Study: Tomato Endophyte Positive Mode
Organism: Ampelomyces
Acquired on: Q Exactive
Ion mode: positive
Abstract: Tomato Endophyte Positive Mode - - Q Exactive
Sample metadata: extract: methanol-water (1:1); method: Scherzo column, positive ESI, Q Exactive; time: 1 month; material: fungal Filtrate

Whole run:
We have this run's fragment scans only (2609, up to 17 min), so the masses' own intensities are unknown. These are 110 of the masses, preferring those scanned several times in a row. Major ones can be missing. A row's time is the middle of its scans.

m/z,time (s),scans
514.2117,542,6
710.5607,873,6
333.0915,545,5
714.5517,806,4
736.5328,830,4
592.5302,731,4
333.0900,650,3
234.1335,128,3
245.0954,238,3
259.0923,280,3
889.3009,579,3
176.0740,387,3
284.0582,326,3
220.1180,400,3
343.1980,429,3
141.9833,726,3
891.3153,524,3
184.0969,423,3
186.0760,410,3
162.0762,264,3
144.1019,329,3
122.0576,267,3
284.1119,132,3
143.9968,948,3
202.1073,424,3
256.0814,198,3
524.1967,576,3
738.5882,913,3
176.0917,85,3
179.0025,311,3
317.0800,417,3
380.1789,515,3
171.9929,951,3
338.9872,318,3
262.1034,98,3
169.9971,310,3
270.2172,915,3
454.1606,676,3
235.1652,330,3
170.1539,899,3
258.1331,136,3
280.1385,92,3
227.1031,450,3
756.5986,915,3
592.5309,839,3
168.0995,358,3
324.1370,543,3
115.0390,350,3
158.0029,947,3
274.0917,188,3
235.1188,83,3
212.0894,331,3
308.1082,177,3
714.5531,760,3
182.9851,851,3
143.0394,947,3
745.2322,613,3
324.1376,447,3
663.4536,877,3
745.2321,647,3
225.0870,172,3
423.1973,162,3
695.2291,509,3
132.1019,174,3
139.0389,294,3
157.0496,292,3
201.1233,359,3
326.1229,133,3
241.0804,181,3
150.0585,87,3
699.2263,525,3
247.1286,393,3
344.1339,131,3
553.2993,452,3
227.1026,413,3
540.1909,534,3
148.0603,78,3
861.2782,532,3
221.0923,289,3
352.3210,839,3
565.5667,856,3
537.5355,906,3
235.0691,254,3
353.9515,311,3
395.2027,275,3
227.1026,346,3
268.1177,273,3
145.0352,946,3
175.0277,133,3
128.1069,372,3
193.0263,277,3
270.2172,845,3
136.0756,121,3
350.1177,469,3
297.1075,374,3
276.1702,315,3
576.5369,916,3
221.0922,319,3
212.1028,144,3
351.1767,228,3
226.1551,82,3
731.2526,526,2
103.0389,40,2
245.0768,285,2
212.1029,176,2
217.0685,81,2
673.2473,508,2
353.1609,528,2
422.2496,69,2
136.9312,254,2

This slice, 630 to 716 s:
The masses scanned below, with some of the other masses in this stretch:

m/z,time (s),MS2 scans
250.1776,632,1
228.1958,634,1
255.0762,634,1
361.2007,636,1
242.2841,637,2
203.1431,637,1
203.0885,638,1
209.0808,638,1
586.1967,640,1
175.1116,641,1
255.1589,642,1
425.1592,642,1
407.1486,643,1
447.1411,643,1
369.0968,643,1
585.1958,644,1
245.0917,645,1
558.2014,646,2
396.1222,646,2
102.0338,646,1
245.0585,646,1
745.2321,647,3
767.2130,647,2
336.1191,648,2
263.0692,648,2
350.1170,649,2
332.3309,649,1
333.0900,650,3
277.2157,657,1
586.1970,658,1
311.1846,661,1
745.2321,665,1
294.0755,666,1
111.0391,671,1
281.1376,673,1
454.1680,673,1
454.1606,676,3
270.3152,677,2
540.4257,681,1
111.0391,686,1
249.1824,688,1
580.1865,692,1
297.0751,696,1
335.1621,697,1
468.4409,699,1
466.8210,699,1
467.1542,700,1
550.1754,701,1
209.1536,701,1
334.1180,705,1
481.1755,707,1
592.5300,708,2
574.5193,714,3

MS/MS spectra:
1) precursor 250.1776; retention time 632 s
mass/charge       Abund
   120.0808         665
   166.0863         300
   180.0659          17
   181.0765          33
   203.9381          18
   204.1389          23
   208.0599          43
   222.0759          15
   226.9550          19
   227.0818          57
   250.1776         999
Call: [M+Na]+ of C13H25NO2; a weak lead is 13-aminotridec-8-enoic acid, NCCCCC=CCCCCCCC(=O)O or something close to it. Class: Fatty Acyls. Another ion of the same compound would help confirm this.
Peak formulas, by exact mass:
120.0808: C8H10N+
250.1776: precursor

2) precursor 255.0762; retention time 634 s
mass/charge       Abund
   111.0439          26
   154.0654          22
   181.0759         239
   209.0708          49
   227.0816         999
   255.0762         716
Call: Likely formula C14H10N2O3 ([M+H]+, ion C14H11N2O3+).
Peak formulas, by exact mass:
181.0759: C12H9N2+ (C2H2O3 lost)
209.0708: C13H9N2O+ (CH2O2 lost)
227.0816: C13H11N2O2+ (CO lost)
255.0762: precursor
Candidates for C14H10N2O3 [M+H]+, with the chance of each:
9H-Pyrido(3,4-b)indole-3-carboxylic acid, 1-acetyl-, CC(=O)c1nc(C(=O)O)cc2c1[nH]c1ccccc12 (15%)
O=C(O)c1cc2c([nH]c3ccccc32)c(C=CO)n1 (in silico) (5%)
5-methyl-4-oxo-1H-1,10-phenanthroline-2-carboxylic acid, Cc1cc2cccnc2c2[nH]c(C(=O)O)cc(=O)c12 (3%)
other (77%)

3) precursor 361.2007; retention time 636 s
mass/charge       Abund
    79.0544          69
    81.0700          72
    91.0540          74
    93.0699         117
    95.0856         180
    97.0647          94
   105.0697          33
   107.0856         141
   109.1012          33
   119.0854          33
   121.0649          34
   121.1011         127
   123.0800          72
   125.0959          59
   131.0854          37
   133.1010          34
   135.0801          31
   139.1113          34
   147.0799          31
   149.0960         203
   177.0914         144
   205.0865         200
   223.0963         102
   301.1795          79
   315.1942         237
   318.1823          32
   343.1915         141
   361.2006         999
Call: Composition C21H29O5+; not identified further.
Peak formulas, by exact mass:
79.0544: C6H7+
81.0700: C6H9+
91.0540: C7H7+
93.0699: C7H9+
95.0856: C7H11+
97.0647: C6H9O+
105.0697: C8H9+
107.0856: C8H11+
109.1012: C8H13+
119.0854: C9H11+
121.0649: C8H9O+
121.1011: C9H13+
123.0800: C8H11O+
125.0959: C8H13O+
131.0854: C10H11+
133.1010: C10H13+
135.0801: C9H11O+
139.1113: C9H15O+
147.0799: C10H11O+
149.0960: C10H13O+
177.0914: C11H13O2+
205.0865: C12H13O3+
223.0963: C12H15O4+
301.1795: C19H25O3+ (C2H4O2 lost)
318.1823: C19H26O4+•
343.1915: C21H27O4+ (H2O lost)
361.2006: precursor

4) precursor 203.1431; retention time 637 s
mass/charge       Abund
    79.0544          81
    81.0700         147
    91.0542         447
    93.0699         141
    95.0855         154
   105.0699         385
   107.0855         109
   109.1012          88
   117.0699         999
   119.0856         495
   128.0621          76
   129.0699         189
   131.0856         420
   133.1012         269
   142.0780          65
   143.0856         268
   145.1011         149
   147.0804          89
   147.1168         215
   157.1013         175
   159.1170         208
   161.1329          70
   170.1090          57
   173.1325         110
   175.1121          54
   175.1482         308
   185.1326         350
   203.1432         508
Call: Composition C14H19O+; not identified further.
Peak formulas, by exact mass:
79.0544: C6H7+
81.0700: C6H9+
91.0542: C7H7+
93.0699: C7H9+
95.0855: C7H11+
105.0699: C8H9+ (C6H10O lost)
107.0855: C8H11+ (C6H8O lost)
109.1012: C8H13+ (C6H6O lost)
117.0699: C9H9+ (C5H10O lost)
119.0856: C9H11+ (C5H8O lost)
129.0699: C10H9+ (C4H10O lost)
131.0856: C10H11+ (C4H8O lost)
133.1012: C10H13+ (C4H6O lost)
143.0856: C11H11+ (C3H8O lost)
145.1011: C11H13+ (C3H6O lost)
147.0804: C10H11O+ (C4H8 lost)
147.1168: C11H15+ (C3H4O lost)
157.1013: C12H13+ (C2H6O lost)
159.1170: C12H15+ (C2H4O lost)
161.1329: C12H17+ (C2H2O lost)
173.1325: C13H17+ (CH2O lost)
175.1121: C12H15O+ (C2H4 lost)
175.1482: C13H19+ (CO lost)
185.1326: C14H17+ (H2O lost)
203.1432: precursor

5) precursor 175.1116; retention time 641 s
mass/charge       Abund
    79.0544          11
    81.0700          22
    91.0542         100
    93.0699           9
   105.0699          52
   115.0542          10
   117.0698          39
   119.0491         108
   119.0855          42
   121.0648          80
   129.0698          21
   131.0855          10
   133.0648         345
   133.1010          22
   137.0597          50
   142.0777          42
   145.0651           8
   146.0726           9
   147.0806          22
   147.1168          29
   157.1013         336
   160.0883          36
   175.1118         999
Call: Composition C12H15O+; not identified further.
Peak formulas, by exact mass:
81.0700: C6H9+ (C6H6O lost)
91.0542: C7H7+ (C5H8O lost)
105.0699: C8H9+ (C4H6O lost)
117.0698: C9H9+ (C3H6O lost)
119.0491: C8H7O+ (C4H8 lost)
119.0855: C9H11+ (C3H4O lost)
121.0648: C8H9O+ (C4H6 lost)
129.0698: C10H9+ (C2H6O lost)
133.0648: C9H9O+ (C3H6 lost)
133.1010: C10H13+ (C2H2O lost)
142.0777: C11H10+•
147.0806: C10H11O+ (C2H4 lost)
147.1168: C11H15+ (CO lost)
157.1013: C12H13+ (H2O lost)
160.0883: C11H12O+•
175.1118: precursor

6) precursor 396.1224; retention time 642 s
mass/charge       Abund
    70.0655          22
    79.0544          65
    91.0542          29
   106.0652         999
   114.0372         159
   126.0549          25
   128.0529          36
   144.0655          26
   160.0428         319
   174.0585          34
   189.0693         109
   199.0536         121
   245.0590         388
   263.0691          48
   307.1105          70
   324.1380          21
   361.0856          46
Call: Likely formula C17H21N3O6S ([M+H]+, ion C17H22N3O6S+). Class: Carboxylic acids and derivatives.
Peak formulas, by exact mass:
79.0544: C6H7+
106.0652: C7H8N+
114.0372: C5H8NS+
160.0428: C6H10NO2S+
245.0590: C9H13N2O4S+
307.1105: C15H19N2O3S+ (C2H3NO3 lost)
361.0856: C17H17N2O5S+ (H2O + NH3 lost)
Candidates for C17H21N3O6S [M+H]+, with the chance of each:
CC1(C)SC(C(NC(=O)C(N)c2ccccc2)C(=O)O)N(C=O)C1C(=O)O (20%)
CC1(C)SC(C(NC(=O)C(NC=O)c2ccccc2)C(=O)O)NC1C(=O)O (in silico) (6%)
other (74%)

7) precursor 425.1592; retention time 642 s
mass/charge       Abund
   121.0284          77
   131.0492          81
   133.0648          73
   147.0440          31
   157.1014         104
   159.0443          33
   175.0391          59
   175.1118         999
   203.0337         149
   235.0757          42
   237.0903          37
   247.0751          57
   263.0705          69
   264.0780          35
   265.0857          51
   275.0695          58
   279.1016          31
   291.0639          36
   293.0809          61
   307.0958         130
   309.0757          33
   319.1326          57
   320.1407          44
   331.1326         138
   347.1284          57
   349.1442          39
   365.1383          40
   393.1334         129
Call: [M+H]+ of C24H24O7; a weak lead is Butyrolactone I, COC(=O)C1(Cc2ccc(O)c(CC=C(C)C)c2)OC(=O)C(O)=C1c1ccc(O)cc1 or something close to it.
Peak formulas, by exact mass:
121.0284: C7H5O2+
131.0492: C9H7O+
133.0648: C9H9O+
157.1014: C12H13+
175.0391: C10H7O3+
175.1118: C12H15O+
203.0337: C11H7O4+
235.0757: C16H11O2+
247.0751: C17H11O2+
263.0705: C17H11O3+
265.0857: C17H13O3+
275.0695: C18H11O3+
293.0809: C18H13O4+
307.0958: C19H15O4+
319.1326: C21H19O3+
331.1326: C22H19O3+ (C2H6O4 lost)
347.1284: C22H19O4+ (C2H6O3 lost)
393.1334: C23H21O6+ (CH4O lost)
Candidates for C24H24O7 [M+H]+, with the chance of each:
Butyrolactone I, COC(=O)C1(Cc2ccc(O)c(CC=C(C)C)c2)OC(=O)C(O)=C1c1ccc(O)cc1 (45%)
Butyrolactone VIII, COC(=O)C1(O)OC(=O)C(Cc2ccc(O)c(CC=C(C)C)c2)=C1c1ccc(O)cc1 (4%)
other (51%)

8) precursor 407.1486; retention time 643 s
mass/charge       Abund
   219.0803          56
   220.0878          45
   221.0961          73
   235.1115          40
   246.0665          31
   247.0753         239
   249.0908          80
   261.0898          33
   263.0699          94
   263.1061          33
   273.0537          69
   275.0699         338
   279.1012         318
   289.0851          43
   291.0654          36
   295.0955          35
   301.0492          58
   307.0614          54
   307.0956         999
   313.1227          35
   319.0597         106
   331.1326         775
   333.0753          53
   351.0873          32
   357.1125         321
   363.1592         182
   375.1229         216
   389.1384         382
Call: Likely formula C24H22O6 ([M+H]+, ion C24H23O6+).
Peak formulas, by exact mass:
219.0803: C16H11O+
221.0961: C16H13O+
235.1115: C17H15O+
247.0753: C17H11O2+
249.0908: C17H13O2+
263.0699: C17H11O3+
275.0699: C18H11O3+
279.1012: C18H15O3+
289.0851: C19H13O3+
307.0614: C18H11O5+
307.0956: C19H15O4+
319.0597: C19H11O5+ (C5H12O lost)
331.1326: C22H19O3+ (C2H4O3 lost)
333.0753: C20H13O5+ (C4H10O lost)
357.1125: C23H17O4+
363.1592: C23H23O4+ (CO2 lost)
375.1229: C23H19O5+ (CH4O lost)
389.1384: C24H21O5+ (H2O lost)
Candidates for C24H24O7 [M+H-H2O]+, with the chance of each:
Butyrolactone I, COC(=O)C1(Cc2ccc(O)c(CC=C(C)C)c2)OC(=O)C(O)=C1c1ccc(O)cc1 (12%)
other (88%)

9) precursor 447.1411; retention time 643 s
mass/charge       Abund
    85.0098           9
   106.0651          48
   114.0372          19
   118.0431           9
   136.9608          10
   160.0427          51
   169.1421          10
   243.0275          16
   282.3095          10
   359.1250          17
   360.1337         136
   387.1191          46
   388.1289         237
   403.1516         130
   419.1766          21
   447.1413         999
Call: Elutes with scan 7, and the two masses fit one molecule, C24H24O7, as [M+H]+ there and [M+Na]+ here. So this ion is probably C24H24NaO7+.
Peak formulas, by exact mass:
359.1250: C21H20NaO4+ (C3H4O3 lost)
360.1337: C21H21NaO4+•
387.1191: C22H20NaO5+ (C2H4O2 lost)
388.1289: C22H21NaO5+•
403.1516: C23H24NaO5+ (CO2 lost)
447.1413: precursor
Candidates for C24H24O7 [M+Na]+, with the chance of each:
Butyrolactone I, COC(=O)C1(Cc2ccc(O)c(CC=C(C)C)c2)OC(=O)C(O)=C1c1ccc(O)cc1 (12%)
other (88%)

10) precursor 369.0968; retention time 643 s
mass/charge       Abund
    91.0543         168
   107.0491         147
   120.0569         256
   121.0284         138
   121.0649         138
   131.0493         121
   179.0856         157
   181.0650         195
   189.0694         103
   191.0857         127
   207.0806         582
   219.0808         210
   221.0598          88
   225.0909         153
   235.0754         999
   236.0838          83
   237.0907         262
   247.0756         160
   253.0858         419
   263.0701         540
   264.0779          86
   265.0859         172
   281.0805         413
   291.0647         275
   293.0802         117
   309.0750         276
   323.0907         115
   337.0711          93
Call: Composition C20H17O7+; not identified further.
Peak formulas, by exact mass:
91.0543: C7H7+
107.0491: C7H7O+
120.0569: C8H8O+•
121.0284: C7H5O2+
121.0649: C8H9O+
131.0493: C9H7O+
179.0856: C14H11+
181.0650: C13H9O+
189.0694: C15H9+
191.0857: C15H11+
207.0806: C15H11O+
219.0808: C16H11O+
221.0598: C15H9O2+
225.0909: C15H13O2+
235.0754: C16H11O2+
237.0907: C16H13O2+
247.0756: C17H11O2+
253.0858: C16H13O3+
263.0701: C17H11O3+
265.0859: C17H13O3+
281.0805: C17H13O4+ (C3H4O3 lost)
291.0647: C18H11O4+ (C2H6O3 lost)
293.0802: C18H13O4+ (C2H4O3 lost)
309.0750: C18H13O5+ (C2H4O2 lost)
323.0907: C19H15O5+ (CH2O2 lost)
337.0711: C19H13O6+ (CH4O lost)

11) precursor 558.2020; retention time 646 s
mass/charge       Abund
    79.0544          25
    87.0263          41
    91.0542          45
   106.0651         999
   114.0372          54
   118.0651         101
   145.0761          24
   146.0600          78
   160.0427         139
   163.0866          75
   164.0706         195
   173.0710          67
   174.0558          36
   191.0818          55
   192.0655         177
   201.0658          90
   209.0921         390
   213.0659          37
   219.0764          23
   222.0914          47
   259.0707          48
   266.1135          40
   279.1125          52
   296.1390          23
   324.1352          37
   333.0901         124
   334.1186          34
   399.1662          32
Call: Likely formula C26H31N5O7S ([M+H]+, ion C26H32N5O7S+).
Peak formulas, by exact mass:
87.0263: C4H7S+
91.0542: C7H7+
106.0651: C7H8N+
114.0372: C5H8NS+
118.0651: C8H8N+
146.0600: C9H8NO+
160.0427: C6H10NO2S+
163.0866: C9H11N2O+
164.0706: C9H10NO2+
173.0710: C10H9N2O+
191.0818: C10H11N2O2+
192.0655: C10H10NO3+
209.0921: C10H13N2O3+
Candidates for C26H31N5O7S [M+H]+, with the chance of each:
CC1(C)SC(C(NC(=O)C(N)c2ccccc2)C(=O)NC(C(=O)NCC(=O)O)c2ccccc2)NC1C(=O)O (in silico) (20%)
other (80%)

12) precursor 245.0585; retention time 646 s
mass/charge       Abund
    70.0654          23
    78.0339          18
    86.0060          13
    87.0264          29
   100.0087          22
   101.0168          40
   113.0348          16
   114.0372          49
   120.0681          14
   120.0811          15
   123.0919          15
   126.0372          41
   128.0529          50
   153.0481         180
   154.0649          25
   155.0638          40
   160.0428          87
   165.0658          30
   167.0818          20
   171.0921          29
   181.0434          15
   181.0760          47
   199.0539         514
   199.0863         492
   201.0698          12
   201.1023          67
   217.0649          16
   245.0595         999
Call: Mass differences fit CH2O2 to 199.0539.

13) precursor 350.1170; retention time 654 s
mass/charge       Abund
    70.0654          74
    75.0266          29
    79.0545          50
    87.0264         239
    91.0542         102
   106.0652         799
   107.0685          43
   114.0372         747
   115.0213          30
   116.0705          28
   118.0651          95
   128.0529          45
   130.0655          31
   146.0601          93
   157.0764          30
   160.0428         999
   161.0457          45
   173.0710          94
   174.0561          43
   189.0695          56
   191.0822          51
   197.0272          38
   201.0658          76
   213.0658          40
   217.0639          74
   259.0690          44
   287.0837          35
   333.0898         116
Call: [M+H]+ of C16H19N3O4S; probably Ampicillin, CC1(C)SC2C(NC(=O)C(N)c3ccccc3)C(=O)N2C1C(=O)O or a near isomer. Class: Lactams.
Peak formulas, by exact mass:
70.0654: C4H8N+
79.0545: C6H7+
87.0264: C4H7S+
91.0542: C7H7+
106.0652: C7H8N+
114.0372: C5H8NS+
118.0651: C8H8N+
128.0529: C6H10NS+
146.0601: C9H8NO+
160.0428: C6H10NO2S+
173.0710: C10H9N2O+
191.0822: C10H11N2O2+
201.0658: C11H9N2O2+
217.0639: C8H13N2O3S+
333.0898: C16H17N2O4S+ (NH3 lost)
Candidates for C16H19N3O4S [M+H]+, with the chance of each:
Ampicillin, CC1(C)SC2C(NC(=O)C(N)c3ccccc3)C(=O)N2C1C(=O)O (44%)
other (56%)

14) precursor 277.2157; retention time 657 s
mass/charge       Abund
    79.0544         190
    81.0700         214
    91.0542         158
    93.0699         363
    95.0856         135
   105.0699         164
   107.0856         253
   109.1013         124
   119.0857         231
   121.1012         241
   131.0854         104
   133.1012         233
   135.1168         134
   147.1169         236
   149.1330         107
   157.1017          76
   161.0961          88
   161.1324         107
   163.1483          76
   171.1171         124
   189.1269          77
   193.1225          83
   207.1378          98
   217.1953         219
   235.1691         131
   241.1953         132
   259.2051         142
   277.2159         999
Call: Mass differences fit H2O to 259.2051, 2 H2O to 241.1953, C3H6 to 235.1691, C2H4O2 to 217.1953. By mass alone: 163.1483 C12H19+, 161.1324 C12H17+, 149.1330 C11H17+, 147.1169 C11H15+, 135.1168 C10H15+, 133.1012 C10H13+, 131.0854 C10H11+, 121.1012 C9H13+, 119.0857 C9H11+, 109.1013 C8H13+, 107.0856 C8H11+, 105.0699 C8H9+, 95.0856 C7H11+, 93.0699 C7H9+, 91.0542 C7H7+, 81.0700 C6H9+, 79.0544 C6H7+. Possible markers: 91.0542 (benzyl or tropylium).

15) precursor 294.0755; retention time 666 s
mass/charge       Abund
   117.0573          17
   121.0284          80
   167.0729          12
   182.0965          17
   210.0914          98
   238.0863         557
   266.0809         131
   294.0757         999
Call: Likely formula C17H11NO4 ([M+H]+, ion C17H12NO4+).
Peak formulas, by exact mass:
121.0284: C7H5O2+
210.0914: C14H12NO+ (C3O3 lost)
238.0863: C15H12NO2+ (C2O2 lost)
266.0809: C16H12NO3+ (CO lost)
294.0757: precursor
Candidates for C17H11NO4 [M+H]+, with the chance of each:
3-(1,3-benzoxazol-2-yl)-8-methoxychromen-2-one, COc1cccc2cc(-c3nc4ccccc4o3)c(=O)oc12 (13%)
other (87%)

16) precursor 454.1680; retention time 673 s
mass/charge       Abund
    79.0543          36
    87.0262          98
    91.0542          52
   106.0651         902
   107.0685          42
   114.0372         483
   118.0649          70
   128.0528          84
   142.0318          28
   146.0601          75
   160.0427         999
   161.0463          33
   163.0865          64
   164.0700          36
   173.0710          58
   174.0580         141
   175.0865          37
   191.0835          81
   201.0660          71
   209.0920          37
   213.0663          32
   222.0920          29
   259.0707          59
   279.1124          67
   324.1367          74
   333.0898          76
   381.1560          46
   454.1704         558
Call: By mass alone: 118.0649 C8H8N+, 106.0651 C7H8N+, 91.0542 C7H7+.

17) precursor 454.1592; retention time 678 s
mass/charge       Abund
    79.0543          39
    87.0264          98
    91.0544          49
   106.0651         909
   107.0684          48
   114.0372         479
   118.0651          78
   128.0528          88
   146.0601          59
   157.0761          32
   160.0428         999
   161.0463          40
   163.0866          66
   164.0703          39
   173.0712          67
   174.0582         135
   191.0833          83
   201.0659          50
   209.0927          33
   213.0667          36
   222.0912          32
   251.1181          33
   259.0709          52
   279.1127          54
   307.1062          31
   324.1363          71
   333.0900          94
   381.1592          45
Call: By mass alone: 118.0651 C8H8N+, 106.0651 C7H8N+.

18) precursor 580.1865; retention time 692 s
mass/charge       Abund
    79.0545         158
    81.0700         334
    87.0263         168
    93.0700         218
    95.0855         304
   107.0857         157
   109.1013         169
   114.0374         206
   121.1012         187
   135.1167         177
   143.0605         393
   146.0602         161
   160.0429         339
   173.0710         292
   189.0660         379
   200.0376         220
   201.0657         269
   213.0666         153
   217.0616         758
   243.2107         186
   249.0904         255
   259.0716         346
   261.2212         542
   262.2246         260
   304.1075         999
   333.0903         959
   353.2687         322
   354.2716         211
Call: By mass alone: 143.0605 C9H7N2+, 135.1167 C10H15+, 121.1012 C9H13+, 109.1013 C8H13+, 107.0857 C8H11+, 95.0855 C7H11+, 93.0700 C7H9+, 81.0700 C6H9+, 79.0545 C6H7+. Tentative formulas, best first: C28H30N5O7S+ 0.09.

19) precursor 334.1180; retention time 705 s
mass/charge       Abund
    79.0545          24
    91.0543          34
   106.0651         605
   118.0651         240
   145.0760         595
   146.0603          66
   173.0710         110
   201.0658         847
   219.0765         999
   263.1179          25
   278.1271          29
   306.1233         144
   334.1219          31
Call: Mass differences fit CO to 306.1233. Tentative formulas, best first: C19H16N3O3+ 0.70. The first would be C19H15N3O3 as [M+H]+. Under C19H16N3O3+: peaks explained: 306.1233 C18H16N3O2+, 219.0765 C11H11N2O3+, 201.0658 C11H9N2O2+, 173.0710 C10H9N2O+, 146.0603 C9H8NO+, 145.0760 C9H9N2+, 118.0651 C8H8N+, 106.0651 C7H8N+.

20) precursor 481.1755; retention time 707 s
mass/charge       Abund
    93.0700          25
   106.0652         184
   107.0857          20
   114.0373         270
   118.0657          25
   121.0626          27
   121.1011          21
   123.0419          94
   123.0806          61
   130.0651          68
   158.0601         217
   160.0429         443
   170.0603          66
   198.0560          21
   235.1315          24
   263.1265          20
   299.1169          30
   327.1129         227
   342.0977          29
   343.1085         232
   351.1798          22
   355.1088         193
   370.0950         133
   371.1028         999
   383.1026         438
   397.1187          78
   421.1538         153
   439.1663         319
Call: Tentative composition C29H25N2O5+.
Peak formulas, by exact mass:
106.0652: C7H8N+
123.0806: C8H11O+
130.0651: C9H8N+
158.0601: C10H8NO+
170.0603: C11H8NO+
327.1129: C21H15N2O2+
343.1085: C21H15N2O3+
355.1088: C22H15N2O3+
370.0950: C22H14N2O4+•
371.1028: C22H15N2O4+
383.1026: C23H15N2O4+ (C6H10O lost)
397.1187: C24H17N2O4+ (C5H8O lost)
421.1538: C27H21N2O3+ (C2H4O2 lost)
439.1663: C27H23N2O4+ (C2H2O lost)
Candidates for C29H24N2O5 [M+H]+, with the chance of each:
C=CC(C)(C)c1[nH]c2ccccc2c1C1=C(O)C(=O)C(c2c[nH]c3ccccc23)=C(OC(C)=O)C1=O (in silico) (5%)
CC(=O)OC1=C(c2c(CC=C(C)C)[nH]c3ccccc23)C(=O)C(O)=C(c2c[nH]c3ccccc23)C1=O (in silico) (3%)
C=CC(C)(C)c1[nH]c2ccccc2c1C1=C(OC(C)=O)C(=O)C(c2c[nH]c3ccccc23)=C(O)C1=O (in silico) (3%)
other (89%)

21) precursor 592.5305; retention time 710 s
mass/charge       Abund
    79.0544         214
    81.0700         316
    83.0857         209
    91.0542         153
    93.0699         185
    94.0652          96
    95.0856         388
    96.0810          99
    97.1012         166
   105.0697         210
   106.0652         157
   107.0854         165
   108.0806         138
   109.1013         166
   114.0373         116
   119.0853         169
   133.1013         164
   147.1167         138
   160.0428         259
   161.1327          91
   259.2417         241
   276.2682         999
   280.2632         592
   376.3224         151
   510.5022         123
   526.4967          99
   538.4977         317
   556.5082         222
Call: Tentative composition C37H70NO4+.
Peak formulas, by exact mass:
79.0544: C6H7+
81.0700: C6H9+
83.0857: C6H11+
91.0542: C7H7+
93.0699: C7H9+
94.0652: C6H8N+
95.0856: C7H11+
96.0810: C6H10N+
97.1012: C7H13+
105.0697: C8H9+
106.0652: C7H8N+
107.0854: C8H11+
108.0806: C7H10N+
109.1013: C8H13+
119.0853: C9H11+
133.1013: C10H13+
147.1167: C11H15+
161.1327: C12H17+
259.2417: C19H31+
276.2682: C19H34N+
280.2632: C18H34NO+
376.3224: C24H42NO2+
510.5022: C36H64N+
526.4967: C36H64NO+
538.4977: C37H64NO+ (3 H2O lost)
556.5082: C37H66NO2+ (2 H2O lost)

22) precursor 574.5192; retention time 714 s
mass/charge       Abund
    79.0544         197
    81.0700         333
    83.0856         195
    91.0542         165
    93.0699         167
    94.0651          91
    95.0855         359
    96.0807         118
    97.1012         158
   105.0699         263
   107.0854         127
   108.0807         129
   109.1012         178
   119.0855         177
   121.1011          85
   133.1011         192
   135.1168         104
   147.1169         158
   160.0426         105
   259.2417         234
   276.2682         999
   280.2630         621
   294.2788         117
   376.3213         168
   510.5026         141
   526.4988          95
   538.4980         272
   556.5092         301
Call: Likely the lipid Cer 37:4;O2 (C37H67NO3, [M+H]+).
Peak formulas, by exact mass:
79.0544: C6H7+
81.0700: C6H9+
83.0856: C6H11+
91.0542: C7H7+
93.0699: C7H9+
94.0651: C6H8N+
95.0855: C7H11+
96.0807: C6H10N+
97.1012: C7H13+
105.0699: C8H9+
107.0854: C8H11+
108.0807: C7H10N+
109.1012: C8H13+
119.0855: C9H11+
121.1011: C9H13+
133.1011: C10H13+
135.1168: C10H15+
147.1169: C11H15+
259.2417: C19H31+
276.2682: C19H34N+
280.2630: C18H34NO+
294.2788: C19H36NO+
376.3213: C24H42NO2+
510.5026: C36H64N+ (CH2O2 + H2O lost)
526.4988: C36H64NO+ (CH4O2 lost)
538.4980: C37H64NO+ (2 H2O lost)
556.5092: C37H66NO2+ (H2O lost)

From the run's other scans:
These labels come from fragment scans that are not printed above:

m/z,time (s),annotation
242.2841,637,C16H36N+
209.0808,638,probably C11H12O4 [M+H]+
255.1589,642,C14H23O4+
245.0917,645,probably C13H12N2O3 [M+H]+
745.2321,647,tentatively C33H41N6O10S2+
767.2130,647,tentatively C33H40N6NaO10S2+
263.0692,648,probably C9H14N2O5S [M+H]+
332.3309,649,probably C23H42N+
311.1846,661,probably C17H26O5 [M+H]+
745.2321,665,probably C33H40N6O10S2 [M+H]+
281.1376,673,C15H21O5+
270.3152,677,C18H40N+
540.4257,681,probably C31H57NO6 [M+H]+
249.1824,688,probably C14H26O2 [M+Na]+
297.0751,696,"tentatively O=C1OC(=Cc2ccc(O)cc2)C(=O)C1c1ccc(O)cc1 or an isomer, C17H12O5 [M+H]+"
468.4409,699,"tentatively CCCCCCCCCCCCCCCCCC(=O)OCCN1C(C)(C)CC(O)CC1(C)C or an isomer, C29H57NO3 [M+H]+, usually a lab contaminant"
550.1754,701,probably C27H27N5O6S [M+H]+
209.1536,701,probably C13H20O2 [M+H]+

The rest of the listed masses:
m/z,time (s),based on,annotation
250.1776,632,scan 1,"tentatively 13-aminotridec-8-enoic acid or an isomer, C13H25NO2 [M+Na]+"
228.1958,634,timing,probably [M+H]+ of the molecule that gives 250.1776 (tentatively 13-aminotridec-8-enoic acid or an isomer)
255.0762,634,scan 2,probably C14H10N2O3 [M+H]+
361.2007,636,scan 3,C21H29O5+
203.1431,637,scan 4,C14H19O+
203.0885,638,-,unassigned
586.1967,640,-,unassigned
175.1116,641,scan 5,C12H15O+
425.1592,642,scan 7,"tentatively Butyrolactone I or an isomer, C24H24O7 [M+H]+"
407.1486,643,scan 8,probably C24H22O6 [M+H]+
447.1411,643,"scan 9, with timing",probably [M+Na]+ of the molecule that gives 425.1592 (tentatively Butyrolactone I or an isomer)
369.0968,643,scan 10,C20H17O7+
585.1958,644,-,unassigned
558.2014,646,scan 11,probably C26H31N5O7S [M+H]+
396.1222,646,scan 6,probably C17H21N3O6S [M+H]+
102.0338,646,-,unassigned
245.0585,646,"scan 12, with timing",probably [M+H-H2O]+ of the molecule that gives 263.0692 (C9H14N2O5S)
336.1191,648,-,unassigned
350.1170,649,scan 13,"likely Ampicillin or an isomer, C16H19N3O4S [M+H]+"
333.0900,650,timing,probably [M+H-NH3]+ of the molecule that gives 350.1170 (likely Ampicillin or an isomer)
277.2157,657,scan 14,unassigned
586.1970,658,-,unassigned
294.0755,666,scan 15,probably C17H11NO4 [M+H]+
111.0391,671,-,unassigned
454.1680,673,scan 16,unassigned
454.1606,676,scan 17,unassigned
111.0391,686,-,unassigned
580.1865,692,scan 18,unassigned
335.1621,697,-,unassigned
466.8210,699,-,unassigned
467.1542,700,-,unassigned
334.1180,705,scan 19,unassigned
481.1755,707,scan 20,tentatively C29H25N2O5+
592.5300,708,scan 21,tentatively C37H70NO4+
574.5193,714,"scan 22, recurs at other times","likely Cer 37:4;O2, C37H67NO3 [M+H]+ (perhaps background, or a peak's tail)"

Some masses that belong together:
- At 632 s, 2 masses probably come from one molecule, tentatively 13-aminotridec-8-enoic acid or an isomer (C13H25NO2): 250.1776 [M+Na]+ and 228.1958 [M+H]+.
- At 642 s, 2 masses probably come from one molecule, tentatively Butyrolactone I or an isomer (C24H24O7): 425.1592 [M+H]+ and 447.1411 [M+Na]+.
- At 648 s, 2 masses probably come from one molecule, C9H14N2O5S: 263.0692 [M+H]+ and 245.0585 [M+H-H2O]+.
- At 649 s, 2 masses probably come from one molecule, likely Ampicillin or an isomer (C16H19N3O4S): 350.1170 [M+H]+ and 333.0900 [M+H-NH3]+.